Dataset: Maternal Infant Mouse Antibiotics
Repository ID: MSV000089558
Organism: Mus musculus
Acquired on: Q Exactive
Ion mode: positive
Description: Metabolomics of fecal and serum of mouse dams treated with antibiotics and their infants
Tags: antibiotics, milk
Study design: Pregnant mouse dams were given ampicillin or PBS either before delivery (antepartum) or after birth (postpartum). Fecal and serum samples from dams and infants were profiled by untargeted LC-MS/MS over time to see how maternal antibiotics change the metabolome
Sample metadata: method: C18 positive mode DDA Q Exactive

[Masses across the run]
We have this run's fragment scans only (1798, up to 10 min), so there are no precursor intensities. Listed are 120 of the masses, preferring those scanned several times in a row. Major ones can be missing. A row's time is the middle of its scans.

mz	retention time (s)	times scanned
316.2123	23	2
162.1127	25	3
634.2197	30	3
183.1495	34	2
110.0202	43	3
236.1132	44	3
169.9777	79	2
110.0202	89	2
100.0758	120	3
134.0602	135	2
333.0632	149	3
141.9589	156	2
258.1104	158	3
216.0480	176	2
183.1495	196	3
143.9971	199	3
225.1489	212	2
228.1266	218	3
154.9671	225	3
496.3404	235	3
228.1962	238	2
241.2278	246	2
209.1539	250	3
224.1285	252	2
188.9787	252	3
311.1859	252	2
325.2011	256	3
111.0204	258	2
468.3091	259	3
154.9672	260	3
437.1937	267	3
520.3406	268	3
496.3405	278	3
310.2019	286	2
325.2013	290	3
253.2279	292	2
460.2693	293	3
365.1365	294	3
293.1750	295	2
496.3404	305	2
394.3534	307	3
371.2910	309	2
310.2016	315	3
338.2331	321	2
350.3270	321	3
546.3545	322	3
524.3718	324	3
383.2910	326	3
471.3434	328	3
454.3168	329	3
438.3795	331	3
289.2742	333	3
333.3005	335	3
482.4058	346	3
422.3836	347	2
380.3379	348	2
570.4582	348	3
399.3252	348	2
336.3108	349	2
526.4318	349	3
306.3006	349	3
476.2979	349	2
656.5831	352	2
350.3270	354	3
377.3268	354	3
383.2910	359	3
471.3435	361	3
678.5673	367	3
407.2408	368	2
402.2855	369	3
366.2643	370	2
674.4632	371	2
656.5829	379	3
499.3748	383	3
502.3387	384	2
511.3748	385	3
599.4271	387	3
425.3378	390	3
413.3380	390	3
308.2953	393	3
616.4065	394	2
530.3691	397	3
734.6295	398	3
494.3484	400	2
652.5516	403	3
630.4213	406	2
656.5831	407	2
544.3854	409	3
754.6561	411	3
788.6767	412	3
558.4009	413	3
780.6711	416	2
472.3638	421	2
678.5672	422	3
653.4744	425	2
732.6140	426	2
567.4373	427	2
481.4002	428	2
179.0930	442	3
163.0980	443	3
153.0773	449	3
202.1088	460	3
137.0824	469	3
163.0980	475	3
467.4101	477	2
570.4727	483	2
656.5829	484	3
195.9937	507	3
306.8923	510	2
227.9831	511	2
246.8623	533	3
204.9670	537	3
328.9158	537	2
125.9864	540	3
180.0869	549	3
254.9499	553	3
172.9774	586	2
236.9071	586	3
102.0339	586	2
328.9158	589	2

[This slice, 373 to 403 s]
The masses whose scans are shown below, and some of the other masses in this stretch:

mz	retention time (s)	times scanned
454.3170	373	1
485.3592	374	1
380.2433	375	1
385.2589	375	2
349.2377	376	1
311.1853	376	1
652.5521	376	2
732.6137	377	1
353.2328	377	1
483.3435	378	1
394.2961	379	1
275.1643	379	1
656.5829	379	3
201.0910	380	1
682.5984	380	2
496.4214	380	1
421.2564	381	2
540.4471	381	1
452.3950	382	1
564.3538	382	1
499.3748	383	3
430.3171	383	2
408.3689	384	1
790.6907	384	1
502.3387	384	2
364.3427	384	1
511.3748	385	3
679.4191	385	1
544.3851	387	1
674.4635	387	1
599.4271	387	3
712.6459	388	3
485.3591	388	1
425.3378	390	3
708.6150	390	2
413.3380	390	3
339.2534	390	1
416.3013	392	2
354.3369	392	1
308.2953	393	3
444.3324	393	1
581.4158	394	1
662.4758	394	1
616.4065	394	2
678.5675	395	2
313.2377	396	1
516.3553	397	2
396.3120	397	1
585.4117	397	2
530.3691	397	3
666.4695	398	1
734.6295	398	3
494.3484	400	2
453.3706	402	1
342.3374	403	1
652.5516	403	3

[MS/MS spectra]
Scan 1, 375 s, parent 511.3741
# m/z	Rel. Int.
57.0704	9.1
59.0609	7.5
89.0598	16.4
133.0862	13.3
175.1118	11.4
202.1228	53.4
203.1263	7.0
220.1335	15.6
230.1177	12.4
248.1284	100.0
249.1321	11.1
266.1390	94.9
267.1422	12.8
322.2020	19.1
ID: By mass alone: 133.0862 C6H13O3+, 89.0598 C4H9O2+, 59.0609 C2H7N2+, 57.0704 C4H9+. Formula candidates: C28H51N2O6+, score 0.46.

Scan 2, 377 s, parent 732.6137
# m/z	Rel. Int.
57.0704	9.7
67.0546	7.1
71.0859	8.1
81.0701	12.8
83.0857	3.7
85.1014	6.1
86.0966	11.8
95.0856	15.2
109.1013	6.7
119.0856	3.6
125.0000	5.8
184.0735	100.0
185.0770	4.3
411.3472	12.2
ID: By mass alone: 109.1013 C8H13+, 95.0856 C7H11+, 86.0966 C5H12N+, 85.1014 C6H13+, 81.0701 C6H9+, 71.0859 C5H11+, 67.0546 C5H7+, 57.0704 C4H9+.

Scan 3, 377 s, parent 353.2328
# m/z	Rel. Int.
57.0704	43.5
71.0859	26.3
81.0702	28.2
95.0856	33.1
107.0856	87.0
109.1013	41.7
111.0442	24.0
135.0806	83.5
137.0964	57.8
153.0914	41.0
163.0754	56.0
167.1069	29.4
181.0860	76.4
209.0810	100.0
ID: Likely formula C20H32O5 ([M+H]+, ion C20H33O5+). Estimated probability 0.71.
Fragment ions: 57.0704: C4H9+ | 71.0859: C5H11+ | 81.0702: C6H9+ | 95.0856: C7H11+ | 107.0856: C8H11+ | 109.1013: C8H13+ | 111.0442: C6H7O2+ | 135.0806: C9H11O+ | 137.0964: C9H13O+ | 153.0914: C9H13O2+ | 163.0754: C10H11O2+ | 167.1069: C10H15O2+ | 181.0860: C10H13O3+ | 209.0810: C11H13O4+

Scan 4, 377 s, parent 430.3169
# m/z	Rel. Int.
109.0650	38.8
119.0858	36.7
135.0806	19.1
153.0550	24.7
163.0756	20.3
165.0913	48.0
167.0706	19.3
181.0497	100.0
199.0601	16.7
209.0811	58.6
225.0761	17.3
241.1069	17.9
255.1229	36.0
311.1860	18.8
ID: Ion formula probably C23H44NO6+. This scan alone may not settle the call. Estimated probability 0.89.
Fragment ions: 109.0650: C7H9O+ | 119.0858: C9H11+ | 135.0806: C9H11O+ | 153.0550: C8H9O3+ | 163.0756: C10H11O2+ | 165.0913: C10H13O2+ | 167.0706: C9H11O3+ | 181.0497: C9H9O4+ | 199.0601: C9H11O5+ | 209.0811: C11H13O4+ | 225.0761: C11H13O5+

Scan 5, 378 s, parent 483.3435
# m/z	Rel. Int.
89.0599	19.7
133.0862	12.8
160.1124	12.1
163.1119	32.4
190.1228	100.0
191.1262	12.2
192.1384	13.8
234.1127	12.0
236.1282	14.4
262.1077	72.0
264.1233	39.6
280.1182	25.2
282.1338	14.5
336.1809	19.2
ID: By mass alone: 163.1119 C11H15O+, 160.1124 C11H14N+, 133.0862 C6H13O3+, 89.0599 C4H9O2+. Formula candidates: C26H47N2O6+, score 0.46.

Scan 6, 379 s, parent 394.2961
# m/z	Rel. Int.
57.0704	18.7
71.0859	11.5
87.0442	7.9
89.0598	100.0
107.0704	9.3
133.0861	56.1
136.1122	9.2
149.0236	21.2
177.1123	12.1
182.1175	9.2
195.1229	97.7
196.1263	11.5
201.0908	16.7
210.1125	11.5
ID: By mass alone: 136.1122 C9H14N+, 133.0861 C6H13O3+, 107.0704 C4H11O3+, 89.0598 C4H9O2+, 87.0442 C4H7O2+, 71.0859 C5H11+, 57.0704 C4H9+.

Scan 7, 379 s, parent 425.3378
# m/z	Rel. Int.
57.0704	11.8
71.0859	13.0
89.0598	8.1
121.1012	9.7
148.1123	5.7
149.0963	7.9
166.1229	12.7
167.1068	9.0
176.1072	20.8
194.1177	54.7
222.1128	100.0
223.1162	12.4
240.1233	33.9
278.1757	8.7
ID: Likely formula C24H41NO4 ([M+NH4]+, ion C24H45N2O4+). Estimated probability 0.94.
Fragment ions: 57.0704: C4H9+ | 71.0859: C5H11+ | 121.1012: C9H13+ | 148.1123: C10H14N+ | 149.0963: C10H13O+ | 166.1229: C10H16NO+ | 167.1068: C10H15O2+ | 176.1072: C11H14NO+ | 194.1177: C11H16NO2+ | 222.1128: C12H16NO3+ | 240.1233: C12H18NO4+

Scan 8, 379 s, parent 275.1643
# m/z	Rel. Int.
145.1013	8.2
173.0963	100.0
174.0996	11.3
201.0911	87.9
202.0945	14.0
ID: Likely formula C17H22O3 ([M+H]+, ion C17H23O3+). Estimated probability 0.94.
Fragment ions: 145.1013: C11H13+ | 173.0963: C12H13O+ | 201.0911: C13H13O2+ (C4H10O lost)

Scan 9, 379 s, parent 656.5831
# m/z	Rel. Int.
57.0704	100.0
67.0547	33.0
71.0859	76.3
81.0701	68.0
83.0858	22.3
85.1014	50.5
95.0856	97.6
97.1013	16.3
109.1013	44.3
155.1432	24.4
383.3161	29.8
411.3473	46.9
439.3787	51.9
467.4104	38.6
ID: triacylglycerol; TG 36:0; C39H74O6; [M+NH4]+.
Fragment ions: 57.0704: C4H9+ | 67.0547: C5H7+ | 71.0859: C5H11+ | 81.0701: C6H9+ | 83.0858: C6H11+ | 85.1014: C6H13+ | 95.0856: C7H11+ | 97.1013: C7H13+ | 109.1013: C8H13+ | 155.1432: C10H19O+ | 383.3161: C23H43O4+ | 411.3473: C25H47O4+ | 439.3787: C27H51O4+ | 467.4104: C29H55O4+

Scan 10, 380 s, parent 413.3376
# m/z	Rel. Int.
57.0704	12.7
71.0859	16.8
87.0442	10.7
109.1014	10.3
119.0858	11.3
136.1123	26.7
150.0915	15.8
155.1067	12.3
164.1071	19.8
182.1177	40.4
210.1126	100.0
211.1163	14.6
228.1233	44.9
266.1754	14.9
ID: Ion formula probably C23H45N2O4+. Estimated probability 0.78.
Fragment ions: 57.0704: C4H9+ | 71.0859: C5H11+ | 87.0442: C4H7O2+ | 109.1014: C8H13+ | 119.0858: C9H11+ | 136.1123: C9H14N+ | 150.0915: C9H12NO+ | 155.1067: C9H15O2+ | 164.1071: C10H14NO+ | 182.1177: C10H16NO2+ | 210.1126: C11H16NO3+ | 228.1233: C11H18NO4+

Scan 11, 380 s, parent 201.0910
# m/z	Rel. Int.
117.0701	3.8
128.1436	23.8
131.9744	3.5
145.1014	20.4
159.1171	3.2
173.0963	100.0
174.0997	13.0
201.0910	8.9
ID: Ion formula C13H13O2+; adduct and structure open. Estimated probability 0.99.
Fragment ions: 145.1014: C11H13+ (C2O2 lost) | 173.0963: C12H13O+ (CO lost) | 201.0910: precursor
Chance of each structure: 2-(1-oxo-3,4-dihydro-2H-naphthalen-2-yl)propanoic acid, CC(C(=O)O)C1CCc2ccccc2C1=O as [M+H-H2O]+: 7% | 6,7,8,9-tetrahydrodibenzofuran-2-carbaldehyde, O=Cc1ccc2oc3c(c2c1)CCCC3 as [M+H]+: 5% | other: 88%

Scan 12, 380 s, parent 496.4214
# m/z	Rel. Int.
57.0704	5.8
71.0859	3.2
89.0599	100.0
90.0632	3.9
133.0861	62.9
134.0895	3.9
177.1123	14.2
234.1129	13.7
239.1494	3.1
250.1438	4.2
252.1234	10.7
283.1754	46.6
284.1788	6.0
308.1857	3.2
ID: Likely formula C26H54O7 ([M+NH4]+, ion C26H58NO7+). Estimated probability 0.89.
Fragment ions: 57.0704: C4H9+ | 283.1754: C12H27O7+

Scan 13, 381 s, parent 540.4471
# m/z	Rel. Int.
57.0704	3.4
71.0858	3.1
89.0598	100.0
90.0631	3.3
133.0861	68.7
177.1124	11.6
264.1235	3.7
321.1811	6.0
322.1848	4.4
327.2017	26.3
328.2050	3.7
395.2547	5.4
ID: [M+NH4]+ of C28H58O8; a weak lead is CCCCCCCCCCCCCCOCCOCCOCCOCCOCCOCCOCCO or something close to it. Estimated probability 0.59.
Fragment ions: 327.2017: C14H31O8+

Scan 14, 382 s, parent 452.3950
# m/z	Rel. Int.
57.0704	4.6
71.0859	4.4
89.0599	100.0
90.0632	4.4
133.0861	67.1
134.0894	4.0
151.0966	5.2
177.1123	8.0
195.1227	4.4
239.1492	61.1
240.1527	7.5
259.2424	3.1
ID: Likely CCCCCCCCCCCCCCOCCOCCOCCOCCOCCO or a close isomer (C24H50O6, [M+NH4]+). Estimated probability 0.75.
Fragment ions: 57.0704: C4H9+ | 71.0859: C5H11+ | 151.0966: C6H15O4+ | 195.1227: C8H19O5+ | 239.1492: C10H23O6+

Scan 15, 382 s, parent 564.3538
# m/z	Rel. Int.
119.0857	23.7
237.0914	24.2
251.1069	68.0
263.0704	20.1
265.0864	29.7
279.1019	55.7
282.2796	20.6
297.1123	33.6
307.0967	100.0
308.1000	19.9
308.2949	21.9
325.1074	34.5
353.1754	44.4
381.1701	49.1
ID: By mass alone: 119.0857 C9H11+.

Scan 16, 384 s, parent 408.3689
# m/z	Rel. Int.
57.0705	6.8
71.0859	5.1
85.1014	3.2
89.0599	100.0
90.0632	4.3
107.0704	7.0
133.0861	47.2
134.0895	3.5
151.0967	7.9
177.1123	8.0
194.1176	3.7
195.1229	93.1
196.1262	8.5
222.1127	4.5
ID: [M+NH4]+ of C22H46O5; a weak lead is 2-[2-[2-(2-tetradecoxyethoxy)ethoxy]ethoxy]ethanol, CCCCCCCCCCCCCCOCCOCCOCCOCCO or something close to it. Estimated probability 0.64.
Fragment ions: 57.0705: C4H9+ | 71.0859: C5H11+ | 107.0704: C4H11O3+ | 151.0967: C6H15O4+ | 195.1229: C8H19O5+

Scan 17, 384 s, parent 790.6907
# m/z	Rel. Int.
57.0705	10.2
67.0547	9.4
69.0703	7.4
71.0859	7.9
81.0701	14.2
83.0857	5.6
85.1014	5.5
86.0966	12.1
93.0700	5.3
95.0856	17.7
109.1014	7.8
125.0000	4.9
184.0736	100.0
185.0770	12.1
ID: By mass alone: 109.1014 C8H13+, 95.0856 C7H11+, 93.0700 C7H9+, 86.0966 C5H12N+, 85.1014 C6H13+, 83.0857 C6H11+, 81.0701 C6H9+, 71.0859 C5H11+, 69.0703 C5H9+, 67.0547 C5H7+, 57.0705 C4H9+.

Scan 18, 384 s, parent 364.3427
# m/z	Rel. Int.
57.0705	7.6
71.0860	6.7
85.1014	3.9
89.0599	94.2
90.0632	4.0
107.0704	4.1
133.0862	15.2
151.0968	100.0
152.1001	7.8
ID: [M+NH4]+ of C20H42O4; a weak lead is 2-[2-(2-tetradecoxyethoxy)ethoxy]ethanol, CCCCCCCCCCCCCCOCCOCCOCCO or something close to it. Estimated probability 0.59. Class: Organooxygen compounds.
Fragment ions: 57.0705: C4H9+ | 71.0860: C5H11+ | 107.0704: C4H11O3+ | 151.0968: C6H15O4+

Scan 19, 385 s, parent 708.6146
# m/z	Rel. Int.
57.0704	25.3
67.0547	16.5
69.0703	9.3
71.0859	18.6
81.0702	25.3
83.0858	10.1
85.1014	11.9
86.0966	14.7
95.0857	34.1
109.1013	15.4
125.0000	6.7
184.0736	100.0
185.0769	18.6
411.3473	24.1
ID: Precursor ion composition C43H82NO6+; no structure assigned.
Fragment ions: 57.0704: C4H9+ | 67.0547: C5H7+ | 69.0703: C5H9+ | 71.0859: C5H11+ | 81.0702: C6H9+ | 83.0858: C6H11+ | 85.1014: C6H13+ | 95.0857: C7H11+ | 109.1013: C8H13+ | 411.3473: C25H47O4+

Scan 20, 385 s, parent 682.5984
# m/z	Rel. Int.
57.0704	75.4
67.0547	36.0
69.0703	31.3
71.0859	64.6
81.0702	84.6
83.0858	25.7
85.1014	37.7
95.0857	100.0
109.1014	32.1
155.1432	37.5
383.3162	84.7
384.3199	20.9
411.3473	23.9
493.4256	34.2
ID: Level 3: TG 38:1 | C41H76O6 | [M+NH4]+.
Fragment ions: 57.0704: C4H9+ | 67.0547: C5H7+ | 69.0703: C5H9+ | 71.0859: C5H11+ | 81.0702: C6H9+ | 83.0858: C6H11+ | 85.1014: C6H13+ | 95.0857: C7H11+ | 109.1014: C8H13+ | 155.1432: C10H19O+ | 383.3162: C23H43O4+ | 411.3473: C25H47O4+ | 493.4256: C31H57O4+

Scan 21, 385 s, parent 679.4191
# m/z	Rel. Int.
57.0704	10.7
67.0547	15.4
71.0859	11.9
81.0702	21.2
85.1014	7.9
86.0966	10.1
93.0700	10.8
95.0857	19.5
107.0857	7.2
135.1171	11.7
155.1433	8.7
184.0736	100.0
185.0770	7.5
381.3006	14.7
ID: By mass alone: 155.1433 C10H19O+, 135.1171 C10H15+, 107.0857 C8H11+, 95.0857 C7H11+, 93.0700 C7H9+, 86.0966 C5H12N+, 85.1014 C6H13+, 81.0702 C6H9+, 71.0859 C5H11+, 67.0547 C5H7+, 57.0704 C4H9+.

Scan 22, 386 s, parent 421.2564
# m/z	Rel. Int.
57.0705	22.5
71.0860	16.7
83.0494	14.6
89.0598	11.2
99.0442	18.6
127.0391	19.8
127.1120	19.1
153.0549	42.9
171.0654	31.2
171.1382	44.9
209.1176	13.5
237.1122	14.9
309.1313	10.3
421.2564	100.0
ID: Likely formula C22H38O6 ([M+Na]+, ion C22H38NaO6+). This scan alone may not settle the call. Estimated probability 0.70.
Fragment ions: 57.0705: C4H9+ | 71.0860: C5H11+ | 83.0494: C5H7O+ | 99.0442: C5H7O2+ | 127.0391: C6H7O3+ | 127.1120: C8H15O+ | 153.0549: C8H9O3+ | 171.0654: C8H11O4+ | 171.1382: C10H19O2+ | 209.1176: C12H17O3+ | 237.1122: C13H17O4+ | 309.1313: C14H22NaO6+ | 421.2564: precursor

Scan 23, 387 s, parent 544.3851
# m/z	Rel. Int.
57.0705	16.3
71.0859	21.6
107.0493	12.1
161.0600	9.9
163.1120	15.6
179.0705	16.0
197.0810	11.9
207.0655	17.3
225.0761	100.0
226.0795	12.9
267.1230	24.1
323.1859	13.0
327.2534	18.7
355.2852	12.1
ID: By mass alone: 163.1120 C11H15O+, 107.0493 C7H7O+, 71.0859 C5H11+, 57.0705 C4H9+.

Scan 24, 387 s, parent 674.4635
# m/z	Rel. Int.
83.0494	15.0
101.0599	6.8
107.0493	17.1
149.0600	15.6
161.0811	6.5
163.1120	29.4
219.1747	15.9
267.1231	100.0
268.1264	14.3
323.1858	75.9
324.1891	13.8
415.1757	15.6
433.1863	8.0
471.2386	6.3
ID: [M+NH4]+ of C39H60O8, probably CC(C)(C)c1cc(CCC(=O)OCC(CO)(CO)COC(=O)CCc2cc(C(C)(C)C)c(O)c(C(C)(C)C)c2)cc(C(C)(C)C)c1O. Estimated probability 0.76.
Fragment ions: 83.0494: C5H7O+ | 101.0599: C5H9O2+ | 107.0493: C7H7O+ hydroxybenzyl | 149.0600: C9H9O2+ | 161.0811: C7H13O4+ | 163.1120: C11H15O+ | 219.1747: C15H23O+ | 267.1231: C14H19O5+ | 323.1858: C18H27O5+ | 433.1863: C23H29O8+
Chance of each structure for C39H60O8 [M+NH4]+: CC(C)(C)c1cc(CCC(=O)OCC(CO)(CO)COC(=O)CCc2cc(C(C)(C)C)c(O)c(C(C)(C)C)c2)cc(C(C)(C)C)c1O: 76% | other: 24%

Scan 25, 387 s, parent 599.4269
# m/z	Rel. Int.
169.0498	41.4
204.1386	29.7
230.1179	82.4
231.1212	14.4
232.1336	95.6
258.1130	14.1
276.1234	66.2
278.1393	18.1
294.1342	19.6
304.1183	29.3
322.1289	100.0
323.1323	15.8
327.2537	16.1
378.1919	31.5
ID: By mass alone: 169.0498 C8H9O4+.

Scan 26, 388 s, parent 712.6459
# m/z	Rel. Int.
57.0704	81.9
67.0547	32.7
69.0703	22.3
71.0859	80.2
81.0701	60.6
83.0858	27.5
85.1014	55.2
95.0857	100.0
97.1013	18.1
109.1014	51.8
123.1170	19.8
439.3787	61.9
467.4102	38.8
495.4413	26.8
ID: [M+NH4]+ of TG 40:0, C43H82O6 (rule-based lipid annotation).
Fragment ions: 57.0704: C4H9+ | 67.0547: C5H7+ | 69.0703: C5H9+ | 71.0859: C5H11+ | 81.0701: C6H9+ | 83.0858: C6H11+ | 85.1014: C6H13+ | 95.0857: C7H11+ | 97.1013: C7H13+ | 109.1014: C8H13+ | 123.1170: C9H15+ | 439.3787: C27H51O4+ | 467.4102: C29H55O4+ | 495.4413: C31H59O4+

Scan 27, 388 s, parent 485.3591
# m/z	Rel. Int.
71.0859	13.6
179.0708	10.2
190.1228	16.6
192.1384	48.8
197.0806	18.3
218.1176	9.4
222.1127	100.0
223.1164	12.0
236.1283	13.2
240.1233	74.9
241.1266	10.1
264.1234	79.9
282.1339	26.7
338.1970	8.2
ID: Formula candidates: C26H49N2O6+, score 0.52. Under C26H49N2O6+: peaks explained: 264.1234 C14H18NO4+, 240.1233 C12H18NO4+, 236.1283 C13H18NO3+, 222.1127 C12H16NO3+, 218.1176 C13H16NO2+, 197.0806 C10H13O4+, 192.1384 C12H18NO+, 190.1228 C12H16NO+, 179.0708 C10H11O3+, 71.0859 C5H11+.

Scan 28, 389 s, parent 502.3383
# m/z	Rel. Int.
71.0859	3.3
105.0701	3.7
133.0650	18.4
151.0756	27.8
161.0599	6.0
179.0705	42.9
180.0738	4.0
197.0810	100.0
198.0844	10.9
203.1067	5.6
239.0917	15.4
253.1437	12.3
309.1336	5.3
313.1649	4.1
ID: Ion formula probably C26H48NO8+. Estimated probability 0.56.
Fragment ions: 133.0650: C9H9O+ | 151.0756: C9H11O2+ | 161.0599: C10H9O2+ | 179.0705: C10H11O3+ | 197.0810: C10H13O4+ | 203.1067: C13H15O2+ | 239.0917: C12H15O5+ | 253.1437: C14H21O4+ | 313.1649: C16H25O6+

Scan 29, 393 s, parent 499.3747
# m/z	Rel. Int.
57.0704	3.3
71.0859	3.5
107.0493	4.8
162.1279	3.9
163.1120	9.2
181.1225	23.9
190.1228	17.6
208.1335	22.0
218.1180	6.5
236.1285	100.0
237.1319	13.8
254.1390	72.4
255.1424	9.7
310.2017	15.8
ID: Ion formula probably C27H51N2O6+. Estimated probability 0.61.
Fragment ions: 107.0493: C7H7O+ | 163.1120: C11H15O+ | 181.1225: C11H17O2+ | 190.1228: C12H16NO+ | 208.1335: C12H18NO2+ | 218.1180: C13H16NO2+ | 236.1285: C13H18NO3+ | 254.1390: C13H20NO4+ | 310.2017: C17H28NO4+

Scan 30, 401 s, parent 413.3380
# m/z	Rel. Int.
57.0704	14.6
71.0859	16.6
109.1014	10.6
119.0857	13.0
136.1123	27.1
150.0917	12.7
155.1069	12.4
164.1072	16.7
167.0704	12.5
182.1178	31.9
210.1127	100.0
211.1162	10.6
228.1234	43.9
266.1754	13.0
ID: Ion formula probably C23H45N2O4+. Estimated probability 0.78.
Fragment ions: 57.0704: C4H9+ | 71.0859: C5H11+ | 109.1014: C8H13+ | 119.0857: C9H11+ | 136.1123: C9H14N+ | 150.0917: C9H12NO+ | 155.1069: C9H15O2+ | 164.1072: C10H14NO+ | 167.0704: C9H11O3+ | 182.1178: C10H16NO2+ | 210.1127: C11H16NO3+ | 228.1234: C11H18NO4+

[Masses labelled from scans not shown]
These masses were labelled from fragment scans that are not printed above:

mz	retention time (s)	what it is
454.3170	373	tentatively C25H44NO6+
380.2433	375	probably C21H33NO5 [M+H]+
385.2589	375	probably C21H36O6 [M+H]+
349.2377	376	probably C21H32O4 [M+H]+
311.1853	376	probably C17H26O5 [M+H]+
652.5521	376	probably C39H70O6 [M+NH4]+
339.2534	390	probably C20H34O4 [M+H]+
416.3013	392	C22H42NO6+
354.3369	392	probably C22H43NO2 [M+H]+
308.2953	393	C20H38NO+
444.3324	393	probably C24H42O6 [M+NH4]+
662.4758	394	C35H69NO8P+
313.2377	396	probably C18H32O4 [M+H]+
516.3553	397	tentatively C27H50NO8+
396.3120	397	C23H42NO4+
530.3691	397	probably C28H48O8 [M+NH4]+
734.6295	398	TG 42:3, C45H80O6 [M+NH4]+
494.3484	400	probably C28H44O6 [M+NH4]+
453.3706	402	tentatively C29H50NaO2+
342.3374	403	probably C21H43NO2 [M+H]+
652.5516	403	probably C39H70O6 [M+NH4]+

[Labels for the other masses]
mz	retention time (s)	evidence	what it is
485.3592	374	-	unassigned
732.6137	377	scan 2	unassigned
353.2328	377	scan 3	probably C20H32O5 [M+H]+
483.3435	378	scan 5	unassigned
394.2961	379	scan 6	unassigned
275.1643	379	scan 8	probably C17H22O3 [M+H]+
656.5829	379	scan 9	TG 36:0, C39H74O6 [M+NH4]+
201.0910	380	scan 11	C13H13O2+
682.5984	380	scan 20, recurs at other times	TG 38:1, C41H76O6 [M+NH4]+ (perhaps background, or a peak's tail)
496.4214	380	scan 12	probably C26H54O7 [M+NH4]+, in a PEG-type series, so probably a contaminant
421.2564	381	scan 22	probably C22H38O6 [M+Na]+
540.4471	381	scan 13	tentatively CCCCCCCCCCCCCCOCCOCCOCCOCCOCCOCCOCCO or an isomer, C28H58O8 [M+NH4]+, usually a lab contaminant
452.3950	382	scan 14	likely CCCCCCCCCCCCCCOCCOCCOCCOCCOCCO or an isomer, C24H50O6 [M+NH4]+, usually a lab contaminant
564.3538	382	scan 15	unassigned
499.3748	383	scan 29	tentatively C27H51N2O6+
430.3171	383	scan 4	tentatively C23H44NO6+
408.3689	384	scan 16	tentatively 2-[2-[2-(2-tetradecoxyethoxy)ethoxy]ethoxy]ethanol or an isomer, C22H46O5 [M+NH4]+, usually a lab contaminant
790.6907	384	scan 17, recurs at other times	unassigned (perhaps background, or a peak's tail)
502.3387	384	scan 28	tentatively C26H48NO8+
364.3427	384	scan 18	tentatively 2-[2-(2-tetradecoxyethoxy)ethoxy]ethanol or an isomer, C20H42O4 [M+NH4]+, usually a lab contaminant
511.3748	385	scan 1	unassigned
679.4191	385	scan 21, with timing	probably [M+Na]+ of the molecule that gives 674.4635 (C39H60O8), usually a lab contaminant
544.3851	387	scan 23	unassigned
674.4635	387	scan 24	likely CC(C)(C)c1cc(CCC(=O)OCC(CO)(CO)COC(=O)CCc2cc(C(C)(C)C)c(O)c(C(C)(C)C)c2)cc(C(C)(C)C)c1O, C39H60O8 [M+NH4]+, usually a lab contaminant
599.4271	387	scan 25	unassigned
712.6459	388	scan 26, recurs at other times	TG 40:0, C43H82O6 [M+NH4]+ (perhaps background, or a peak's tail)
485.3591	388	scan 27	unassigned
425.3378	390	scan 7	probably C24H41NO4 [M+NH4]+
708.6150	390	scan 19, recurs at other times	C43H82NO6+ (perhaps background, or a peak's tail)
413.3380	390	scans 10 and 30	tentatively C23H45N2O4+
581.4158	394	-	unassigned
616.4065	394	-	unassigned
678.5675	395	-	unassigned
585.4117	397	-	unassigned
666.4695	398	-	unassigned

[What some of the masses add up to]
- At 387 s, 2 masses probably come from one molecule, likely CC(C)(C)c1cc(CCC(=O)OCC(CO)(CO)COC(=O)CCc2cc(C(C)(C)C)c(O)c(C(C)(C)C)c2)cc(C(C)(C)C)c1O (C39H60O8), usually a lab contaminant: 674.4635 [M+NH4]+ and 679.4191 [M+Na]+.